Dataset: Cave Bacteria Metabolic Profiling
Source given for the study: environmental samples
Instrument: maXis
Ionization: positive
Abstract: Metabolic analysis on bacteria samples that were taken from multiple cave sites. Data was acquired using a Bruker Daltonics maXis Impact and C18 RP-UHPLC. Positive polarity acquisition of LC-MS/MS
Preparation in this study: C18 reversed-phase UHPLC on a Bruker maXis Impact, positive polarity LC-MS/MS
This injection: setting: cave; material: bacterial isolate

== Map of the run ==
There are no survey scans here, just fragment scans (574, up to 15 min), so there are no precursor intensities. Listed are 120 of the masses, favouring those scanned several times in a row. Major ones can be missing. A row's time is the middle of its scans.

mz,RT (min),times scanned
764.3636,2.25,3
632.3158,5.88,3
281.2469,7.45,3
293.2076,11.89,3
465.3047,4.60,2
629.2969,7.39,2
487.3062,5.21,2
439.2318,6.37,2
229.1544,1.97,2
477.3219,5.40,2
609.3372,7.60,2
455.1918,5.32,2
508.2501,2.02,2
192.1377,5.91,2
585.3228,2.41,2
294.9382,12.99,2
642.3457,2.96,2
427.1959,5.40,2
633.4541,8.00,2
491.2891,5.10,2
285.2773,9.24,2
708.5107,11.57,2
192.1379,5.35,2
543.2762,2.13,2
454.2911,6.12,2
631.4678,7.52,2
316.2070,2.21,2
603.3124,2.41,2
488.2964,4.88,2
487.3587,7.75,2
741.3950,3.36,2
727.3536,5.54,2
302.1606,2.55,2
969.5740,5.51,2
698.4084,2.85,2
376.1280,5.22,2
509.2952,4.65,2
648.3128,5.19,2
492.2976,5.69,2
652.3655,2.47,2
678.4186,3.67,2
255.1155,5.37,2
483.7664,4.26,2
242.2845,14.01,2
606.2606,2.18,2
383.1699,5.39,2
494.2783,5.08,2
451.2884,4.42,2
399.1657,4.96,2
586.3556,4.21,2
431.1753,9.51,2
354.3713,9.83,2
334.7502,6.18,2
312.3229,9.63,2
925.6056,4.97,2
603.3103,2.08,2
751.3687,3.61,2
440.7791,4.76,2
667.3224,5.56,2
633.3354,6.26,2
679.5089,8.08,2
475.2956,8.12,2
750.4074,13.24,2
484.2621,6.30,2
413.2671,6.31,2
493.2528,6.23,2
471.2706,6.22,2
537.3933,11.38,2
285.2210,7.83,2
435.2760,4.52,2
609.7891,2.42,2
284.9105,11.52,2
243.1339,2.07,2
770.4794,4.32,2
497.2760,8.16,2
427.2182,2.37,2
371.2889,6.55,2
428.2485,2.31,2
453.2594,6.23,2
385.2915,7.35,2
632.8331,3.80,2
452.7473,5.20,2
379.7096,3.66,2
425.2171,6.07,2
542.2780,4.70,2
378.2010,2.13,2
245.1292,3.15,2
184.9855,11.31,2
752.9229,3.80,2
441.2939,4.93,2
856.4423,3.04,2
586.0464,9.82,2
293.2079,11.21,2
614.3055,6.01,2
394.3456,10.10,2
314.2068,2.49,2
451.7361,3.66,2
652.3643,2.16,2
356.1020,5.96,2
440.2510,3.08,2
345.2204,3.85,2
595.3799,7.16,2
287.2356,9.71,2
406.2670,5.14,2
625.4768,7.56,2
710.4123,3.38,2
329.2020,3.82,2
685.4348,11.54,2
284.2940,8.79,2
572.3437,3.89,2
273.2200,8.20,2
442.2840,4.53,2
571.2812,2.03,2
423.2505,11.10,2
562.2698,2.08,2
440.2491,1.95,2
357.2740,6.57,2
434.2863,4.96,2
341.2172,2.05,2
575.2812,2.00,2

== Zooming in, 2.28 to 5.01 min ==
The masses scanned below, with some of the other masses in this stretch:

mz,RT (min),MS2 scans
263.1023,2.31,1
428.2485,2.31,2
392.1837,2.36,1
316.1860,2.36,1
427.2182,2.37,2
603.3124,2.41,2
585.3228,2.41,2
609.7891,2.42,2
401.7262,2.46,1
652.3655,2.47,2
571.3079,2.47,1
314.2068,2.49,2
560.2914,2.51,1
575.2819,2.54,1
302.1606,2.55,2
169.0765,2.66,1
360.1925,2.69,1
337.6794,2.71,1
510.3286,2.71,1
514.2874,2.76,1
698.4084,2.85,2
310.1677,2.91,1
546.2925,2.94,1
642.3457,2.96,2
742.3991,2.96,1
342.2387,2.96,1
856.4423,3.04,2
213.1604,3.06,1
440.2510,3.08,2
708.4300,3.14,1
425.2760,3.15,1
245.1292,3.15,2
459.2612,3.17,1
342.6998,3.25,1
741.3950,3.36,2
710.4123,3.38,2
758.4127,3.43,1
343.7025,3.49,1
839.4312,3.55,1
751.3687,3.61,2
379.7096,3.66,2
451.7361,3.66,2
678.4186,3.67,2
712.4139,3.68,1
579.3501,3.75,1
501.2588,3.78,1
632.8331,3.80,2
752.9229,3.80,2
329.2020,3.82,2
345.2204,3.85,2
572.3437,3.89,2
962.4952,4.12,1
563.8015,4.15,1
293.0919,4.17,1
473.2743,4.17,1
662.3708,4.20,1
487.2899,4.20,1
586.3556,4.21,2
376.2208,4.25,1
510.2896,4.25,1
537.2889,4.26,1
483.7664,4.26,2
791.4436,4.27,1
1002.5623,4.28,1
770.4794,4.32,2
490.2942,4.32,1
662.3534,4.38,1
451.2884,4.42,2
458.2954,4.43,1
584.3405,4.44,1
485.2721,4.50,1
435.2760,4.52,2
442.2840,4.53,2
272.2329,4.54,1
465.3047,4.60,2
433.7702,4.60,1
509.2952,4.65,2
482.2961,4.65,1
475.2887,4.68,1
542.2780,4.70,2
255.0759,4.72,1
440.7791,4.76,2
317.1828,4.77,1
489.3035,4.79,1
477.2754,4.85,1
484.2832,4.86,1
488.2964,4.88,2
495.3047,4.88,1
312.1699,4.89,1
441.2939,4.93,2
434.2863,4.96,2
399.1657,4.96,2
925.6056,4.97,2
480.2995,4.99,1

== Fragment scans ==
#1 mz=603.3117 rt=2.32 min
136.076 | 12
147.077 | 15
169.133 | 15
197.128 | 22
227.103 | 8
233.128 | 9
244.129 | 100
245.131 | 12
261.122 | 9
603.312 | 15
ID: [M+H]+ of C29H42N6O8; probably CC(C)C(N)C(=O)N1CCCC1C(=O)NC(Cc1ccc(O)cc1)C(=O)N1CCCC1C(=O)NC(CCC(N)=O)C(=O)O or a near isomer. Estimated probability 0.76. Class: Polypeptides.
Peak assignments:
  603.312: C29H43N6O8+ (precursor)
  244.129: C10H18N3O4+
  233.128: C13H17N2O2+
  197.128: C10H17N2O2+
  169.133: C9H17N2O+
  147.077: C5H11N2O3+
  136.076: C8H10NO+

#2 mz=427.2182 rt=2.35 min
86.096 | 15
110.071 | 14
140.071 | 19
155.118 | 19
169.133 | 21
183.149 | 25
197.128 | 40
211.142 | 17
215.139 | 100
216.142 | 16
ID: C19H31N4O7+; most likely C19H30N4O7 as [M+H]+. No structure assigned. Estimated probability 0.75.
Peak assignments:
  215.139: C10H19N2O3+
  197.128: C10H17N2O2+
  183.149: C10H19N2O+
  169.133: C9H17N2O+
  155.118: C8H15N2O+
  140.071: C7H10NO2+
  110.071: C5H8N3+
  86.096: C5H12N+

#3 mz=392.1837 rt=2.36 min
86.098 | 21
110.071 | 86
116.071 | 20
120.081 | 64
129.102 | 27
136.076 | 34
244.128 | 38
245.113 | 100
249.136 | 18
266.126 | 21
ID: Best ion formula, uncertain: C19H26N3O6+. Estimated probability 0.55.
Candidates for C19H25N3O6 [M+H]+, with the chance of each:
  NC(Cc1ccccc1)C(=O)N1CCC(C(=O)NC(CC(=O)O)C(=O)O)CC1 (38%)
  not listed (62%)
Peak assignments:
  245.113: C10H17N2O5+
  244.128: C10H18N3O4+
  136.076: C8H10NO+
  129.102: C6H13N2O+
  120.081: C8H10N+
  116.071: C5H10NO2+
  110.071: C5H8N3+
  86.098: C5H12N+

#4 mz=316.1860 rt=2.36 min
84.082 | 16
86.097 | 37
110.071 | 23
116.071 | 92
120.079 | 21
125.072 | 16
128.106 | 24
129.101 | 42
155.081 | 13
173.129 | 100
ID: Best ion formula, uncertain: C14H26N3O5+. Estimated probability 0.57. Class: Carboxylic acids and derivatives.
Candidates for C14H25N3O5 [M+H]+, with the chance of each:
  Thr-Val-Pro, CC(C)C(NC(=O)C(N)C(C)O)C(=O)N1CCCC1C(=O)O (19%)
  Leu-Ser-Pro, CC(C)CC(N)C(=O)NC(CO)C(=O)N1CCCC1C(=O)O (9%)
  Ser-Leu-Pro, CC(C)CC(NC(=O)C(N)CO)C(=O)N1CCCC1C(=O)O (7%)
  Ser-Ile-Pro, CCC(C)C(NC(=O)C(N)CO)C(=O)N1CCCC1C(=O)O (6%)
  not listed (59%)
Peak assignments:
  173.129: C8H17N2O2+
  155.081: C7H11N2O2+
  129.101: C6H13N2O+
  128.106: C7H14NO+
  125.072: C6H9N2O+
  120.079: C8H10N+
  116.071: C5H10NO2+
  110.071: C5H8N3+
  86.097: C5H12N+
  84.082: C5H10N+

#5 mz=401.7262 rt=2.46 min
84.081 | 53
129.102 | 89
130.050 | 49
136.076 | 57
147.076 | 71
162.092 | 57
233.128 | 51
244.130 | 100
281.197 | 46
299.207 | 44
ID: By mass alone: 84.081 C5H10N+. No formula scored well. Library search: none.

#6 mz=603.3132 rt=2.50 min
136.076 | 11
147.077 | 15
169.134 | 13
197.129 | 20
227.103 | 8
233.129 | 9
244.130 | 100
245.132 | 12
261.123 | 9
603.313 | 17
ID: [M+H]+ of C29H42N6O8; probably CC(C)C(N)C(=O)N1CCCC1C(=O)NC(Cc1ccc(O)cc1)C(=O)N1CCCC1C(=O)NC(CCC(N)=O)C(=O)O or a near isomer. Estimated probability 0.78. Class: Polypeptides.
Peak assignments:
  603.313: C29H43N6O8+ (precursor)
  244.130: C10H18N3O4+
  233.129: C13H17N2O2+
  197.129: C10H17N2O2+
  169.134: C9H17N2O+
  147.077: C5H11N2O3+
  136.076: C8H10NO+

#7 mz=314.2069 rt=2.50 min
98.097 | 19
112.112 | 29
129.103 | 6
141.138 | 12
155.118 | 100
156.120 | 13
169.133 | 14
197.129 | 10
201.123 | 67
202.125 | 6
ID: C15H28N3O4+; most likely C15H27N3O4 as [M+H]+. No structure assigned. Estimated probability 0.71. Class: Carboxylic acids and derivatives.
Peak assignments:
  201.123: C9H17N2O3+
  197.129: C10H17N2O2+
  169.133: C9H17N2O+
  155.118: C8H15N2O+
  141.138: C8H17N2+
  129.103: C6H13N2O+
  112.112: C7H14N+
  98.097: C6H12N+

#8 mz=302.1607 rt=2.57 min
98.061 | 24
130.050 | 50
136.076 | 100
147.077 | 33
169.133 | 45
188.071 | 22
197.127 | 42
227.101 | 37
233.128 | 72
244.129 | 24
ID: No formula scored well. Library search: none.

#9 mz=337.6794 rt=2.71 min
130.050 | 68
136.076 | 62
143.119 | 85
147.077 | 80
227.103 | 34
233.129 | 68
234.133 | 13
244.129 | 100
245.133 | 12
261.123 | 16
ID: No formula scored well. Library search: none.

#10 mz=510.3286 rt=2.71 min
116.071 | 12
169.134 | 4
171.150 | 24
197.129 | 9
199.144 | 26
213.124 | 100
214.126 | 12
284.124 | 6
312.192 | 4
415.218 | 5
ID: [M+H]+ of C25H43N5O6; probably CC(C)C(N)C(=O)NC(C(=O)NC(C(=O)N1CCCC1C(=O)N1CCCC1C(=O)O)C(C)C)C(C)C or a near isomer. Estimated probability 0.76. Class: Polypeptides.
Peak assignments:
  284.124: C12H18N3O5+
  213.124: C10H17N2O3+
  199.144: C10H19N2O2+
  197.129: C10H17N2O2+
  171.150: C9H19N2O+
  169.134: C9H17N2O+
  116.071: C5H10NO2+

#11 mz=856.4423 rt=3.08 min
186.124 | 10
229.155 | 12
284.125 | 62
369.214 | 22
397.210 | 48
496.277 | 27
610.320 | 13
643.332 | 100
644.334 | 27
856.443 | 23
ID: C37H62N9O14+; most likely C37H61N9O14 as [M+H]+. No structure assigned. Estimated probability 0.85. Class: Carboxylic acids and derivatives.
Candidates for C37H61N9O14 [M+H]+, with the chance of each:
  CCC(C)C(NC(=O)C(CCC(=O)O)NC(=O)CNC(=O)C1CCCN1C(=O)C(NC(=O)C(N)CC(N)=O)C(C)C)C(=O)NC(C(=O)NC(CCC(=O)O)C(=O)O)C(C)C (in silico) (7%)
  CC(C)CC(NC(=O)C(CCC(=O)O)NC(=O)CNC(=O)C1CCCN1C(=O)C(NC(=O)C(N)CC(N)=O)C(C)C)C(=O)NC(C(=O)NC(CCC(=O)O)C(=O)O)C(C)C (in silico) (4%)
  not listed (89%)
Peak assignments:
  856.443: C37H62N9O14+ (precursor)
  229.155: C11H21N2O3+
  186.124: C8H16N3O2+

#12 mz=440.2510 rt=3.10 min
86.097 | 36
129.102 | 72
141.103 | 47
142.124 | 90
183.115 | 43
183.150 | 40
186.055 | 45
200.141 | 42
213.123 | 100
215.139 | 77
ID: C20H34N5O6+; most likely C20H33N5O6 as [M+H]+. No structure assigned. A better scan would help confirm this. Estimated probability 0.71.
Peak assignments:
  215.139: C10H19N2O3+
  213.123: C10H17N2O3+
  200.141: C9H18N3O2+
  186.055: C11H8NO2+
  183.150: C10H19N2O+
  183.115: C14H15+
  142.124: C8H16NO+
  141.103: C7H13N2O+
  129.102: C6H13N2O+
  86.097: C5H12N+

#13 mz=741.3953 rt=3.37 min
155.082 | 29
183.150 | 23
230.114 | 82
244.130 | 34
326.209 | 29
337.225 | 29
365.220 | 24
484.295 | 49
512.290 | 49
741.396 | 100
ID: [M+H]+ of C36H52N8O9; a weak lead is CCC(C)C(NC(=O)C1CCCN1C(=O)CNC(=O)C1CCCN1C(=O)C(N)Cc1ccccc1)C(=O)N1CCCC1C(=O)NC(CC(N)=O)C(=O)O or something close to it. Estimated probability 0.52.
Peak assignments:
  741.396: C36H53N8O9+ (precursor)
  183.150: C10H19N2O+
  155.082: C7H11N2O2+

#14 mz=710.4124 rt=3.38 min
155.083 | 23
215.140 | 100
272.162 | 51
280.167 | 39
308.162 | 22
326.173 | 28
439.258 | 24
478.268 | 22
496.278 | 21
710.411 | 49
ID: [M+H]+ of C33H55N7O10; a weak lead is CC(C)CC(NC(=O)C(NC(=O)C1CCCN1C(=O)C(N)CCC(=O)O)C(C)C)C(=O)NCC(=O)N1CCCC1C(=O)NC(C(=O)O)C(C)C or something close to it. Estimated probability 0.65. Class: Polypeptides.
Peak assignments:
  710.411: C33H56N7O10+ (precursor)
  215.140: C10H19N2O3+
  155.083: C7H11N2O2+

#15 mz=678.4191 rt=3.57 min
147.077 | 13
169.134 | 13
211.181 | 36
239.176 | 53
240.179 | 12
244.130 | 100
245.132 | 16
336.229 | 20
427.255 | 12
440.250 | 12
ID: Best ion formula, uncertain: C33H56N7O8+. Estimated probability 0.56.
Peak assignments:
  239.176: C13H23N2O2+
  211.181: C12H23N2O+
  169.134: C9H17N2O+
  147.077: C5H11N2O3+

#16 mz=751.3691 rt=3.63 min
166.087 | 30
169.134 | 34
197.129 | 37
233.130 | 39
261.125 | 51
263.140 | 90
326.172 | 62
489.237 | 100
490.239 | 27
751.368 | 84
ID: [M+H]+ of C38H50N6O10; probably CC(C)C(NC(=O)C1CCCN1C(=O)C(N)Cc1ccc(O)cc1)C(=O)NC(CCC(=O)O)C(=O)N1CCCC1C(=O)NC(Cc1ccccc1)C(=O)O or a near isomer. Estimated probability 0.77. Class: Carboxylic acids and derivatives.
Peak assignments:
  751.368: C38H51N6O10+ (precursor)
  233.130: C13H17N2O2+
  197.129: C10H17N2O2+
  169.134: C9H17N2O+
  166.087: C9H12NO2+

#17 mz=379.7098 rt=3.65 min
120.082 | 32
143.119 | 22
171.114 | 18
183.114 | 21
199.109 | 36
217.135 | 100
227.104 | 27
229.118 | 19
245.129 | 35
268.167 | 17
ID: No formula scored well. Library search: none.

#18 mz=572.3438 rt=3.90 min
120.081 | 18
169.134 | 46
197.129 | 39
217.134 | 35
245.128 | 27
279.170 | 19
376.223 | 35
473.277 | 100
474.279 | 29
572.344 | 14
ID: [M+H]+ of C30H45N5O6; a weak lead is CC(C)CC(NC(=O)C(Cc1ccccc1)NC(=O)C1CCCN1C(=O)C1CCCN1C(=O)C(N)C(C)C)C(=O)O or something close to it. Estimated probability 0.55. Class: Polypeptides.
Peak assignments:
  572.344: C30H46N5O6+ (precursor)
  473.277: C25H37N4O5+
  245.128: C14H17N2O2+
  217.134: C13H17N2O+
  197.129: C10H17N2O2+
  169.134: C9H17N2O+
  120.081: C8H10N+

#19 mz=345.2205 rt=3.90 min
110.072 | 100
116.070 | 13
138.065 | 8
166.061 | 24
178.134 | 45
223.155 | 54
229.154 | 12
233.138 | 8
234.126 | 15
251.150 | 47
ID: Probably not a sample metabolite as such: magnesium adduct ion, MgC13H34N2O5Na+. Estimated probability 0.51.

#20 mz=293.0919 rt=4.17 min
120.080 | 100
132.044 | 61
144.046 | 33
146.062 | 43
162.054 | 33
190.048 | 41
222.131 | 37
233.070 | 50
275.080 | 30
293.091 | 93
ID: C17H13N2O3+; most likely C17H12N2O3 as [M+H]+. No structure assigned. Estimated probability 0.82.
Candidates, with the chance of each:
  O=C1CC2(O)c3ccccc3N3C(=O)c4ccccc4N1C32 as [M+H]+ (17%)
  2-[(2,5-dioxo-1-phenylpyrrolidin-3-yl)amino]benzoic acid, O=C(O)c1ccccc1NC1CC(=O)N(c2ccccc2)C1=O as [M+H-H2O]+ (7%)
  3-(1,2-benzoxazol-3-yl)-1-phenylpyrrolidine-2,5-dione, O=C1CC(c2noc3ccccc23)C(=O)N1c1ccccc1 as [M+H]+ (4%)
  not listed (72%)
Peak assignments:
  293.091: C17H13N2O3+ (precursor)
  275.080: C17H11N2O2+
  233.070: C15H9N2O+
  190.048: C10H8NO3+
  162.054: C9H8NO2+
  146.062: C9H8NO+
  144.046: C9H6NO+
  132.044: C8H6NO+

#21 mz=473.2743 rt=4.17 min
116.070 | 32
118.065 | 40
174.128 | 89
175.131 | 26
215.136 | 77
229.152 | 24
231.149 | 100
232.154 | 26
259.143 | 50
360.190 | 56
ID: By mass alone: 116.070 C5H10NO2+. No formula scored well. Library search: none.

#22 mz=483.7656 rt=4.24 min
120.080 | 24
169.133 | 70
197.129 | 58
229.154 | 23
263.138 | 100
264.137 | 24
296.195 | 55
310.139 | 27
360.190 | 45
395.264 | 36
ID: No formula scored well. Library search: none.

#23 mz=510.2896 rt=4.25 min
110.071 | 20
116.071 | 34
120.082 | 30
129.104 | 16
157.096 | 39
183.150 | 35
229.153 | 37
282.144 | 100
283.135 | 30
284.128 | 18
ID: By mass alone: 116.071 C5H10NO2+. No formula scored well. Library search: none.

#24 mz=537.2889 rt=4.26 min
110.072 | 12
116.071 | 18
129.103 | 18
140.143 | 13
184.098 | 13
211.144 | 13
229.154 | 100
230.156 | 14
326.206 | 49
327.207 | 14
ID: By mass alone: 140.143 C9H18N+, 116.071 C5H10NO2+. No formula scored well. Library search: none.

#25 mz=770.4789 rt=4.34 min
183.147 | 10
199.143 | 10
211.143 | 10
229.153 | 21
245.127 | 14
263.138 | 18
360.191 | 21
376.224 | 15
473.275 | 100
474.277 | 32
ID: C40H64N7O8+; most likely C40H63N7O8 as [M+H]+. No structure assigned. Estimated probability 0.87. Class: Polypeptides.
Candidates for C40H63N7O8 [M+H]+, with the chance of each:
  CC(C)CC(NC(=O)C(Cc1ccccc1)NC(=O)C1CCCN1C(=O)C1CCCN1C(=O)C(NC(=O)C(NC(=O)C(N)C(C)C)C(C)C)C(C)C)C(=O)O (in silico) (15%)
  not listed (85%)
Peak assignments:
  229.153: C11H21N2O3+
  199.143: C10H19N2O2+

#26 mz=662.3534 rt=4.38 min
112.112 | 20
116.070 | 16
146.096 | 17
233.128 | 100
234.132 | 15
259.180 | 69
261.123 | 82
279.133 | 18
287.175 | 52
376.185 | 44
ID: By mass alone: 116.070 C5H10NO2+, 112.112 C7H14N+. No formula scored well. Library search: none.

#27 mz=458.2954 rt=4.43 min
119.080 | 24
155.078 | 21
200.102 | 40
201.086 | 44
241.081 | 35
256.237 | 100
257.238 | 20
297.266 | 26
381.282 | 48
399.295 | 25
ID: No formula scored well. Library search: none.

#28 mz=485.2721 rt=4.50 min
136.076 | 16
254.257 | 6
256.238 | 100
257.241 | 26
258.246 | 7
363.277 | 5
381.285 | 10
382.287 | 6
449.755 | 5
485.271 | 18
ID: Best ion formula, uncertain: C26H37N4O5+. A better scan would help confirm this. Estimated probability 0.58.
Peak assignments:
  485.271: C26H37N4O5+ (precursor)
  382.287: C24H36N3O+
  256.238: C14H30N3O+
  136.076: C8H10NO+

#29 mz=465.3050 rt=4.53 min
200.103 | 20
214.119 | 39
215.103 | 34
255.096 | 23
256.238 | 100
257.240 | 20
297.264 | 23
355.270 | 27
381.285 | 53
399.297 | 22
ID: No formula scored well. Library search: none.

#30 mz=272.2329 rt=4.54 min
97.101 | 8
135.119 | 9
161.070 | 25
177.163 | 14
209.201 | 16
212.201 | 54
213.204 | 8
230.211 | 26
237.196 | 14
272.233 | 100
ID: Mass differences fit H2O + NH3 to 237.196. By mass alone: 97.101 C7H13+. No formula scored well. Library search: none.

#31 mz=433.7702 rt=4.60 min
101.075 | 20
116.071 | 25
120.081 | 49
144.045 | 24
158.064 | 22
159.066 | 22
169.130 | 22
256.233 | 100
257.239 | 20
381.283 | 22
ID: By mass alone: 116.071 C5H10NO2+. No formula scored well. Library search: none.

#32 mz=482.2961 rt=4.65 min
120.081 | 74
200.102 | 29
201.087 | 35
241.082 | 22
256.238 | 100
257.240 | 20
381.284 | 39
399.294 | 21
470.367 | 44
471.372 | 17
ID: No formula scored well. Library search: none.

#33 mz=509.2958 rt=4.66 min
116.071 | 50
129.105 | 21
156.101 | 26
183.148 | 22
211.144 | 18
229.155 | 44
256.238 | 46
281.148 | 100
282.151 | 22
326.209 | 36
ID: C25H41N4O7+; most likely C25H40N4O7 as [M+H]+. No structure assigned. Estimated probability 0.86. Class: Polypeptides. A better scan would help confirm this.
Peak assignments:
  256.238: C14H30N3O+
  229.155: C11H21N2O3+
  211.144: C11H19N2O2+
  183.148: C10H19N2O+
  156.101: C8H14NO2+
  116.071: C5H10NO2+

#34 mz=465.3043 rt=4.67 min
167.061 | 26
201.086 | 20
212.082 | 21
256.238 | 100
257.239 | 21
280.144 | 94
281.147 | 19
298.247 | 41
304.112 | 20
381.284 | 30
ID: No formula scored well. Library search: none.

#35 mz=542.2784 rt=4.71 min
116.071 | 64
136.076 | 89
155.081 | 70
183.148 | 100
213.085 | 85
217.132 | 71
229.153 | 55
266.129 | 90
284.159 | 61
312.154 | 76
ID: Tentative formulas, best first: C31H41KN3O3+, score 0.65. Top candidate: [M+K]+ of C31H41N3O3. Under C31H41KN3O3+: assigned ions: 284.159 C13H27KNO3+, 229.153 C11H21N2O3+, 217.132 C13H17N2O+, 183.148 C10H19N2O+, 155.081 C7H11N2O2+, 136.076 C8H10NO+, 116.071 C5H10NO2+. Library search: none.

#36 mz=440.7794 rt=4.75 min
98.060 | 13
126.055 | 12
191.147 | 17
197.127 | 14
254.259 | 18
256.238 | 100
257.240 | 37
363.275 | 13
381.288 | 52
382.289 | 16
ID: No formula scored well. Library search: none.

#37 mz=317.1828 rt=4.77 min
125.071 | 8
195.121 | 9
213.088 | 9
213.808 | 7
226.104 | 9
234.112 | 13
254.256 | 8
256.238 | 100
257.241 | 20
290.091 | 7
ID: No formula scored well. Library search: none.

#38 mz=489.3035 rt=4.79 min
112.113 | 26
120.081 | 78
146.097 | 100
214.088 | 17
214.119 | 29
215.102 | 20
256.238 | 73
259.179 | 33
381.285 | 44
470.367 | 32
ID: By mass alone: 112.113 C7H14N+. No formula scored well. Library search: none.

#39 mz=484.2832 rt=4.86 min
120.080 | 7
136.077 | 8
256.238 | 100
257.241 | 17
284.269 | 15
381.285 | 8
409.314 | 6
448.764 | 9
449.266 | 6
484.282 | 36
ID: Tentative formulas, best first: C25H43NO6P+, score 0.17. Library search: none.

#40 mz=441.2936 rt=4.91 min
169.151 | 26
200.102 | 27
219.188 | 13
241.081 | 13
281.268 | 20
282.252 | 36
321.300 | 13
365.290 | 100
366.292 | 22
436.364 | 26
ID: No formula scored well. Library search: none.

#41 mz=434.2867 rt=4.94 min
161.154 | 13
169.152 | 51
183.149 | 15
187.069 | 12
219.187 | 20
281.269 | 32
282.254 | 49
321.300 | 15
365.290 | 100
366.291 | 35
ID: By mass alone: 161.154 C9H21O2+. No formula scored well. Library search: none.

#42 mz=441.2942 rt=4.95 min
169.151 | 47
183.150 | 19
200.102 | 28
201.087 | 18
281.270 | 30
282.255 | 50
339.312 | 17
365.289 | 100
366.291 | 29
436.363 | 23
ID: No formula scored well. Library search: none.

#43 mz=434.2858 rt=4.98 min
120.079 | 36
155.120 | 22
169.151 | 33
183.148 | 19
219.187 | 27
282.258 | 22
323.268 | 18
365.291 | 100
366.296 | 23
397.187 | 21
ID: No formula scored well. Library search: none.

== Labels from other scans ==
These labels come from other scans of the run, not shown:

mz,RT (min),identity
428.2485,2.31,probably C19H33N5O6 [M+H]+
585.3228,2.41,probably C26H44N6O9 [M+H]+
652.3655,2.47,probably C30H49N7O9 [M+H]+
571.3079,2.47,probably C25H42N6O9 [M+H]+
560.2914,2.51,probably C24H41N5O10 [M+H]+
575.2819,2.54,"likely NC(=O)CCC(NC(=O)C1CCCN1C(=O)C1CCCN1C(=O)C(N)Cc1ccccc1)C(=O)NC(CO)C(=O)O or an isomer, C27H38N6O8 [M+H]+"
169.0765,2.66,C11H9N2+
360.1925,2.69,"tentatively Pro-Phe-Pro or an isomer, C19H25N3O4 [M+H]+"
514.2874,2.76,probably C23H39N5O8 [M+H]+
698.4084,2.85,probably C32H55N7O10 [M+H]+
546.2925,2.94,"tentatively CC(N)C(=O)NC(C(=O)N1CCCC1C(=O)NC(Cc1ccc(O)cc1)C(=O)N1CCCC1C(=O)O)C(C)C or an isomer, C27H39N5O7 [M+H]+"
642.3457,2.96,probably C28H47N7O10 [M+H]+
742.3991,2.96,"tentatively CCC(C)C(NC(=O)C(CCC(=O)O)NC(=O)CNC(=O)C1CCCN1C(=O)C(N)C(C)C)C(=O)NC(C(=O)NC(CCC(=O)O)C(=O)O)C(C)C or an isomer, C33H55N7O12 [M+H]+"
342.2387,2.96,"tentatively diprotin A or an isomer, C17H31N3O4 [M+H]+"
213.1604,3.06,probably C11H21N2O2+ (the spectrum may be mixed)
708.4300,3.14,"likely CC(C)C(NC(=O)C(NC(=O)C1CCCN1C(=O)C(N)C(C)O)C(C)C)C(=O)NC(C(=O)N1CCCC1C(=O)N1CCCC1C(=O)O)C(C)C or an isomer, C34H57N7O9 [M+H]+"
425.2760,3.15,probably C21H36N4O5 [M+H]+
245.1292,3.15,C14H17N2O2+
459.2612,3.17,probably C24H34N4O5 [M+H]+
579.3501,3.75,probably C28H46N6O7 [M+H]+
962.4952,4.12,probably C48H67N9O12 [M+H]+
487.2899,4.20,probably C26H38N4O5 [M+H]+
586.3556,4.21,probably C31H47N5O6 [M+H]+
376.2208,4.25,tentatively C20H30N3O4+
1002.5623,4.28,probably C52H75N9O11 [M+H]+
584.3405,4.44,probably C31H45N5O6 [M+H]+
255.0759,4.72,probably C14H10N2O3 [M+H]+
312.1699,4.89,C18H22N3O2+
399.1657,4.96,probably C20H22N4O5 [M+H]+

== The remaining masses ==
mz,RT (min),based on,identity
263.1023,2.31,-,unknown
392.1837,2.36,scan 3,tentatively C19H26N3O6+
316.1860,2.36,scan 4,tentatively C14H26N3O5+
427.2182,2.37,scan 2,probably C19H30N4O7 [M+H]+
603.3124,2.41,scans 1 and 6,"likely CC(C)C(N)C(=O)N1CCCC1C(=O)NC(Cc1ccc(O)cc1)C(=O)N1CCCC1C(=O)NC(CCC(N)=O)C(=O)O or an isomer, C29H42N6O8 [M+H]+"
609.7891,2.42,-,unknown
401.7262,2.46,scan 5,unknown
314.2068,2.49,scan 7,probably C15H27N3O4 [M+H]+
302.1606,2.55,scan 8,unknown
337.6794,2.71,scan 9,unknown
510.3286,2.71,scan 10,"likely CC(C)C(N)C(=O)NC(C(=O)NC(C(=O)N1CCCC1C(=O)N1CCCC1C(=O)O)C(C)C)C(C)C or an isomer, C25H43N5O6 [M+H]+"
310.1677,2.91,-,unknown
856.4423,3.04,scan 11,probably C37H61N9O14 [M+H]+
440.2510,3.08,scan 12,probably C20H33N5O6 [M+H]+
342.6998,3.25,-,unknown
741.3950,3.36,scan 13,"tentatively CCC(C)C(NC(=O)C1CCCN1C(=O)CNC(=O)C1CCCN1C(=O)C(N)Cc1ccccc1)C(=O)N1CCCC1C(=O)NC(CC(N)=O)C(=O)O or an isomer, C36H52N8O9 [M+H]+"
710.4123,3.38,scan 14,"tentatively CC(C)CC(NC(=O)C(NC(=O)C1CCCN1C(=O)C(N)CCC(=O)O)C(C)C)C(=O)NCC(=O)N1CCCC1C(=O)NC(C(=O)O)C(C)C or an isomer, C33H55N7O10 [M+H]+"
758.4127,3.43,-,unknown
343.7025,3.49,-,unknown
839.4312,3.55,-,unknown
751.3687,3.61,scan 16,"likely CC(C)C(NC(=O)C1CCCN1C(=O)C(N)Cc1ccc(O)cc1)C(=O)NC(CCC(=O)O)C(=O)N1CCCC1C(=O)NC(Cc1ccccc1)C(=O)O or an isomer, C38H50N6O10 [M+H]+"
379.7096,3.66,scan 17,unknown
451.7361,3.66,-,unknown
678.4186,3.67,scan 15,tentatively C33H56N7O8+
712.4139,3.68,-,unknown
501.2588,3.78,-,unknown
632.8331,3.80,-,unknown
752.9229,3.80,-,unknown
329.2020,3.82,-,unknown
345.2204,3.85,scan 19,probably a magnesium adduct ion
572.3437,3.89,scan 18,"tentatively CC(C)CC(NC(=O)C(Cc1ccccc1)NC(=O)C1CCCN1C(=O)C1CCCN1C(=O)C(N)C(C)C)C(=O)O or an isomer, C30H45N5O6 [M+H]+"
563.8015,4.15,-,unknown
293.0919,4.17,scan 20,probably C17H12N2O3 [M+H]+
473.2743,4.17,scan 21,unknown
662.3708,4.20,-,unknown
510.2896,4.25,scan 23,unknown
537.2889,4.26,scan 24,unknown
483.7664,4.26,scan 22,unknown
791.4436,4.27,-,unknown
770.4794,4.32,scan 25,probably C40H63N7O8 [M+H]+
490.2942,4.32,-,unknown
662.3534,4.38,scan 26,unknown
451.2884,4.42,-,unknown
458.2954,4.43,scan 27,unknown
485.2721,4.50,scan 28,tentatively C26H37N4O5+
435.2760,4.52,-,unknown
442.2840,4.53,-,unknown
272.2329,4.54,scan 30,unknown
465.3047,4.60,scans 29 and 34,unknown
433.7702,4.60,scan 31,unknown
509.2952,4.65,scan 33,probably C25H40N4O7 [M+H]+
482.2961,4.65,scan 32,unknown
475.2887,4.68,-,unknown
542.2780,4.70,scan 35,unknown
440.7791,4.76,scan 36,unknown
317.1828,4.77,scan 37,unknown
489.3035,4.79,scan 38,unknown
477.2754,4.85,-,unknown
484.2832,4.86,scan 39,unknown
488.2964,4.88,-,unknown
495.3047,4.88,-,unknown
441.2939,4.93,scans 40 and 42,unknown
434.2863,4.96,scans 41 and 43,unknown
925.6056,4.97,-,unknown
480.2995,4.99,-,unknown